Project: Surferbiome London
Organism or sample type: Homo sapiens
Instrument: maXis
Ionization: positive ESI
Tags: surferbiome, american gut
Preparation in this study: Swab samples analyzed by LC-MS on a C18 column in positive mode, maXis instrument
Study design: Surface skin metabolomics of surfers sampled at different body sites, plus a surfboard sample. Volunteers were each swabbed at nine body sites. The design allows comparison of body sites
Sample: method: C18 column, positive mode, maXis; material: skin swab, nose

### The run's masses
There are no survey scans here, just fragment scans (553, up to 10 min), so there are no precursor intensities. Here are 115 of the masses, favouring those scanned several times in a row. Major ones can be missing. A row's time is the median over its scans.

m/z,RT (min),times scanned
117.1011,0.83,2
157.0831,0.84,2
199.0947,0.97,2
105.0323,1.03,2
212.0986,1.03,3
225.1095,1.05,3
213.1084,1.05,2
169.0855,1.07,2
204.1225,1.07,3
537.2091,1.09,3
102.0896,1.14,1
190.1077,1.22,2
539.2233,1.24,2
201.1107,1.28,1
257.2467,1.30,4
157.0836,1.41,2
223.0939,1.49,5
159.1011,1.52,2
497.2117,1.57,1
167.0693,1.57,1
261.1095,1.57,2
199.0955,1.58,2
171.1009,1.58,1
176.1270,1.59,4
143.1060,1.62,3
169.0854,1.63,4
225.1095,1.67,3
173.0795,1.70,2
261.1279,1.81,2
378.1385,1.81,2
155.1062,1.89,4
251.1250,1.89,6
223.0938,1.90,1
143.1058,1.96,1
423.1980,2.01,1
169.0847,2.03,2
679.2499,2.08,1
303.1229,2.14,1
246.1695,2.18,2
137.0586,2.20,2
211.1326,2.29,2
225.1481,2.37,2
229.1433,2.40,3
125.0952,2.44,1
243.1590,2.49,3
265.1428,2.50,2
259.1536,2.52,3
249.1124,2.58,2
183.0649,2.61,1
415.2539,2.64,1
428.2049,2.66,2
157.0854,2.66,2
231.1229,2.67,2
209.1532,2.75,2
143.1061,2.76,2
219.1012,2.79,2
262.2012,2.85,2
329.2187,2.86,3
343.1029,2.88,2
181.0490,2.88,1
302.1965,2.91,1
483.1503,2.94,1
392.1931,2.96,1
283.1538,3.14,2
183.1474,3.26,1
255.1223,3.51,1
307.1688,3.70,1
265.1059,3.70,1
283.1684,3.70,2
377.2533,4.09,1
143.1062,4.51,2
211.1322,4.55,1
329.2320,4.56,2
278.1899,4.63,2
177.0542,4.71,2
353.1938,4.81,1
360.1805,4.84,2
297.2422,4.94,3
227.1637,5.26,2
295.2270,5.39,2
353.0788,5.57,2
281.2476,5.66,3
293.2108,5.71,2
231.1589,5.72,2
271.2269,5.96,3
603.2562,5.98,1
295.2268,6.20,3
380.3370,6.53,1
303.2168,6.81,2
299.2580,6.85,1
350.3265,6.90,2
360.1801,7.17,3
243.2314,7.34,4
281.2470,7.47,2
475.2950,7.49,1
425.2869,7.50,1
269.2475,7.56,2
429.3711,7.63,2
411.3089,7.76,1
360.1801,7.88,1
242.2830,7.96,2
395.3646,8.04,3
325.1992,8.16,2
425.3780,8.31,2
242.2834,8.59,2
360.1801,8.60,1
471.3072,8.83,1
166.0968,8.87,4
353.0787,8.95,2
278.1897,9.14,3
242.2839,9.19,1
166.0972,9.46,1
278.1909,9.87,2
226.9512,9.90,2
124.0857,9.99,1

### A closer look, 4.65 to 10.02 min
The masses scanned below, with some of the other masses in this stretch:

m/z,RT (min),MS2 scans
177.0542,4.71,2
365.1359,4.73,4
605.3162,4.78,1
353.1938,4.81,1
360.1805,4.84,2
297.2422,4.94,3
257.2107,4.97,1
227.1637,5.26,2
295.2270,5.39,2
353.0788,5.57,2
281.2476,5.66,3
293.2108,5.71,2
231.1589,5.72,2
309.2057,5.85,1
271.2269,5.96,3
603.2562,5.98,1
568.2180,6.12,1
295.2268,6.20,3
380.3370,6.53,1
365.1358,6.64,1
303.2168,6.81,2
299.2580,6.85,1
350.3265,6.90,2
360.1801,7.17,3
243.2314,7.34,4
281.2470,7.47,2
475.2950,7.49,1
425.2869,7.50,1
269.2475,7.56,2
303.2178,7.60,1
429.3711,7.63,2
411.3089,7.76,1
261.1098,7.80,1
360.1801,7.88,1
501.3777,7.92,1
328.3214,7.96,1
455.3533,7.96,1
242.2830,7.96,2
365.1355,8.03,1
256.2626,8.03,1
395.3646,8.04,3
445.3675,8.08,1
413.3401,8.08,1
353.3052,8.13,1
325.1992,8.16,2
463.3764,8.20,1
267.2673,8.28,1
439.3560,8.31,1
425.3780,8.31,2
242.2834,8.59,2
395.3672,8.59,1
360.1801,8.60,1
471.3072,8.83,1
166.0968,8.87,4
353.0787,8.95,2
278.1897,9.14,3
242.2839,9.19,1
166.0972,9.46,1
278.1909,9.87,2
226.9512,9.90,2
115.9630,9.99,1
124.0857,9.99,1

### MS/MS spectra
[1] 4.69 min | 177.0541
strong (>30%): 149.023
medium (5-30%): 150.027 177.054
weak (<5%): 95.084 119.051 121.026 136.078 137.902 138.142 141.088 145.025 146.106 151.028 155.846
Ion formula C10H9O3+; adduct and structure open. This scan alone may not settle the call. Confidence 0.97.
Possible structures for C10H10O4 [M+H-H2O]+ (probability):
- Monoethyl phthalate, CCOC(=O)c1ccccc1C(=O)O: 0.32
- none of these: 0.68
Annotated peaks:
- 149.023: C8H5O3+ loss of C2H4
- 177.054: precursor

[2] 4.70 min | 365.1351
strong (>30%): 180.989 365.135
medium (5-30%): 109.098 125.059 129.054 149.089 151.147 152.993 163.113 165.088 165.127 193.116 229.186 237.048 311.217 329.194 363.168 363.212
Best ion formula, uncertain: C20H22NaO5+. This scan alone may not settle the call.

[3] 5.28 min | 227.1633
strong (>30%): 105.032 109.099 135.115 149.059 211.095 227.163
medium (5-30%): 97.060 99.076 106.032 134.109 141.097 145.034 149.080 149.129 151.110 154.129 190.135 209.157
Best ion formula, uncertain: C13H23O3+. This scan alone may not settle the call. Some main peaks are unassigned, so the spectrum may be mixed.

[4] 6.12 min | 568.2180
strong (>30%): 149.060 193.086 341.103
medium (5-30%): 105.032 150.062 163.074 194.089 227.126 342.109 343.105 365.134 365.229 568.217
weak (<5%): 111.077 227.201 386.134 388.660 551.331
Ion formula C30H34NO10+; adduct and structure open. Confidence 0.99.
Annotated peaks:
- 149.060: C9H9O2+
- 163.074: C10H11O2+
- 227.126: C12H19O4+
- 568.217: precursor

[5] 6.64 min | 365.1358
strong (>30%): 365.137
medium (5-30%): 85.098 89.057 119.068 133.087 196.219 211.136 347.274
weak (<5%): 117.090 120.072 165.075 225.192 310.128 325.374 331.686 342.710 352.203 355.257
Best ion formula, uncertain: C20H22NaO5+. Another ion of the same compound would help confirm this.

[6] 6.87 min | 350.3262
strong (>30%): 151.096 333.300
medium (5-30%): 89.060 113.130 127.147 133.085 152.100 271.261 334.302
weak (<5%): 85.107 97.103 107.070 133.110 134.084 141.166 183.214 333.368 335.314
Likely formula C19H40O4 ([M+NH4]+, ion C19H44NO4+). Confidence 0.93.
Possible structures for C19H40O4 [M+NH4]+ (probability):
- 2-[2-(2-tridecoxyethoxy)ethoxy]ethanol, CCCCCCCCCCCCCOCCOCCOCCO: 0.50
- none of these: 0.50
Annotated peaks:
- 127.147: C9H19+
- 151.096: C6H15O4+
- 271.261: C17H35O2+
- 333.300: C19H41O4+ loss of NH3

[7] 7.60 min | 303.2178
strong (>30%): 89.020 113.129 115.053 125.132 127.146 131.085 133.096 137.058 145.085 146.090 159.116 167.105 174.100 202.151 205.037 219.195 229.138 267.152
Fragments with one fitting formula: 125.132 C9H17+.

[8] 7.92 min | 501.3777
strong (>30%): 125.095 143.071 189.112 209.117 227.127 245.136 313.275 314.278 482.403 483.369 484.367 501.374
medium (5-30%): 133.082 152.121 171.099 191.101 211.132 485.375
Ion formula C28H53O7+; adduct and structure open. Another ion of the same compound would help confirm this.

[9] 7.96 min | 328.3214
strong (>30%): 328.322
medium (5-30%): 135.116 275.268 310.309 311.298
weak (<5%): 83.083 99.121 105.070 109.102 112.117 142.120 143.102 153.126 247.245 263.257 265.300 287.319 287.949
Ion formula C20H42NO2+; adduct and structure open.

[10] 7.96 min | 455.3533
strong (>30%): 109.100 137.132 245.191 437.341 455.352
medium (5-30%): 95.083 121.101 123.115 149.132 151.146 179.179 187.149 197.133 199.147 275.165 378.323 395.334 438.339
Ion formula C30H47O3+; adduct and structure open.

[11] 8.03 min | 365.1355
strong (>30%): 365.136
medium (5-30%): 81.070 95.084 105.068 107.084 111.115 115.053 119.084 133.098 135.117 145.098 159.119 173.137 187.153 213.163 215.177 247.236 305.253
Ion formula C20H22NaO5+; adduct and structure open. Another ion of the same compound would help confirm this.

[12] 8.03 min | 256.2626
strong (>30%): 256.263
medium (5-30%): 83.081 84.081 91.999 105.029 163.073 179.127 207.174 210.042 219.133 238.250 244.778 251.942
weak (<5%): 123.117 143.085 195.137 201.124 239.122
Best ion formula, uncertain: C16H34NO+. This scan alone may not settle the call.

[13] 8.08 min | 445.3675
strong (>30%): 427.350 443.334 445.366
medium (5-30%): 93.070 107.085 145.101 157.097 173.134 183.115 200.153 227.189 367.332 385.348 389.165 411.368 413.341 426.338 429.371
Best ion formula, uncertain: C29H49O3+.

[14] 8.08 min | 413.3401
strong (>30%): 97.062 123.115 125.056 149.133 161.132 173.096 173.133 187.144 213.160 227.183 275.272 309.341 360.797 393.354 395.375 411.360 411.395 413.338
Best ion formula, uncertain: C28H45O2+. Some main peaks are unassigned, so the spectrum may be mixed.

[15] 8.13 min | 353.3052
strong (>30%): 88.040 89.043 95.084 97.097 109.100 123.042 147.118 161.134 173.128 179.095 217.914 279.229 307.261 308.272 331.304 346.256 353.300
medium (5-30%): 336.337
Mass differences fit C2H6O to 307.261. Fragments with one fitting formula: 109.100 C8H13+.

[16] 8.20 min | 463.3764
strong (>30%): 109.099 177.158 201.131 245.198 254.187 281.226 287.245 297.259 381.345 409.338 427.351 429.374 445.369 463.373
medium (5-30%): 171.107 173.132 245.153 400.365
Best ion formula, uncertain: C29H51O4+. This scan alone may not settle the call. Some main peaks are unassigned, so the spectrum may be mixed.

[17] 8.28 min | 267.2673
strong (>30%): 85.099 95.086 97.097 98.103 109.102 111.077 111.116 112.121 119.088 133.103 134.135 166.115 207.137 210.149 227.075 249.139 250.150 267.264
Best ion formula, uncertain: C18H35O+. Some main peaks are unassigned, so the spectrum may be mixed.

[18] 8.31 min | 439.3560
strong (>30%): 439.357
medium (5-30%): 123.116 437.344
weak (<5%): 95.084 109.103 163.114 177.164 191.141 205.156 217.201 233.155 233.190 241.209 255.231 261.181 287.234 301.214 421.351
Best ion formula, uncertain: C30H47O2+.

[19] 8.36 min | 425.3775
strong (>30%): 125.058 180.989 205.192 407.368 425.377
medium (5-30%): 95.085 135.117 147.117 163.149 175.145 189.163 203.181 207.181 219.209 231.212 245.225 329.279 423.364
Ion formula C30H49O+; adduct and structure open.

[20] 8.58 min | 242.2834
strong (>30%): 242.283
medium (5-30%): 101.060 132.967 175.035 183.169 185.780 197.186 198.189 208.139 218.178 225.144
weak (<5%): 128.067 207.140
Best ion formula, uncertain: C16H36N+. This scan alone may not settle the call.

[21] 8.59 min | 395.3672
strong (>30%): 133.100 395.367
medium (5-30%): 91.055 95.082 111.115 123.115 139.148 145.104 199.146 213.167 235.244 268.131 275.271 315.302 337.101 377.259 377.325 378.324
Best ion formula, uncertain: C29H47+.

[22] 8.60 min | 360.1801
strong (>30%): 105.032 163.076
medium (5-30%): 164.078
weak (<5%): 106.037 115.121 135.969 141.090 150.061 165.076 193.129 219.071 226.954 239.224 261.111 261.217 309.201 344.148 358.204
Best ion formula, uncertain: C20H26NO5+. This scan alone may not settle the call.

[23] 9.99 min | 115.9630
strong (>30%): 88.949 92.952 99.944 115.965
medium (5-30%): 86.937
Reads as inorganic or metal-containing ion. Confidence 0.65.

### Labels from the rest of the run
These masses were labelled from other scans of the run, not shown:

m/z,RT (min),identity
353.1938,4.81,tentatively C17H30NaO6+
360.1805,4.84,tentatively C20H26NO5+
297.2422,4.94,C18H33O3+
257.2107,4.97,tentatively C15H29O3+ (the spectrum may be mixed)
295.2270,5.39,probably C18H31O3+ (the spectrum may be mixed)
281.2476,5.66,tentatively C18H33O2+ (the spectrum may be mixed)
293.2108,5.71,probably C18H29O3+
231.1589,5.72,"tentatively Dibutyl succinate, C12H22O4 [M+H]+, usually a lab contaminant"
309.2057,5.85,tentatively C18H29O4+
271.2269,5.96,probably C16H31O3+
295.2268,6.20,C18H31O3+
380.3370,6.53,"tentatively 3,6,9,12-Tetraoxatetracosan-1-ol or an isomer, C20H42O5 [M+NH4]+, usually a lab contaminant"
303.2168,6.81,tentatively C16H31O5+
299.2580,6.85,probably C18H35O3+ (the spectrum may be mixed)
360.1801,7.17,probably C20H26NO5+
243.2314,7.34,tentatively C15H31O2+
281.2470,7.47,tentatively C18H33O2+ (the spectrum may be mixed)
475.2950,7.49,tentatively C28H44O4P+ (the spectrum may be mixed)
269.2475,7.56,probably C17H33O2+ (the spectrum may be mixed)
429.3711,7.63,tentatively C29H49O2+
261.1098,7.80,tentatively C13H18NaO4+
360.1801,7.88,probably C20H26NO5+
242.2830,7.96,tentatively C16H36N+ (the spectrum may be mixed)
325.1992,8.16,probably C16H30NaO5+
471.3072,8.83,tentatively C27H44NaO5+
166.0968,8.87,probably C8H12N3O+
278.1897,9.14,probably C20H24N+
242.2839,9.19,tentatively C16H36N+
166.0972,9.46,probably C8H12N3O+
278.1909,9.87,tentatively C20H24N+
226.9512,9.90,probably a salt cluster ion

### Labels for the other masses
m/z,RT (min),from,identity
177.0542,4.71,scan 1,probably C10H9O3+
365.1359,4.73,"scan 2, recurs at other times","tentatively C20H22NaO5+ (perhaps background, or a peak's tail)"
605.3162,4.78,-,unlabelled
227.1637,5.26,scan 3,tentatively C13H23O3+ (the spectrum may be mixed)
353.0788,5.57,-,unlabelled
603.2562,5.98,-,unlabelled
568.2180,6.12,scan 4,C30H34NO10+
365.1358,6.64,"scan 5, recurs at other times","tentatively C20H22NaO5+ (perhaps background, or a peak's tail)"
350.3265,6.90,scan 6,probably C19H40O4 [M+NH4]+
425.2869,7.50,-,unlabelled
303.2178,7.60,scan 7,unlabelled
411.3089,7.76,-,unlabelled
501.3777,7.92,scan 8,probably C28H53O7+
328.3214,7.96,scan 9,probably C20H42NO2+
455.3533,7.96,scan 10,probably C30H47O3+
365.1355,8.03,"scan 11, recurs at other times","probably C20H22NaO5+ (perhaps background, or a peak's tail)"
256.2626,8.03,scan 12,tentatively C16H34NO+
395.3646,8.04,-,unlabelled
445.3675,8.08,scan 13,tentatively C29H49O3+
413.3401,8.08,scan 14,tentatively C28H45O2+ (the spectrum may be mixed)
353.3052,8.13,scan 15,unlabelled
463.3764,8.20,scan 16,tentatively C29H51O4+ (the spectrum may be mixed)
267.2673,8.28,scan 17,tentatively C18H35O+ (the spectrum may be mixed)
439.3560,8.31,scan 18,tentatively C30H47O2+
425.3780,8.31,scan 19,probably C30H49O+
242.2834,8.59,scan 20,tentatively C16H36N+
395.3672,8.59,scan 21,tentatively C29H47+
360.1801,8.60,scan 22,tentatively C20H26NO5+
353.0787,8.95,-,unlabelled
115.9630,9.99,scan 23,probably an inorganic or metal-containing ion
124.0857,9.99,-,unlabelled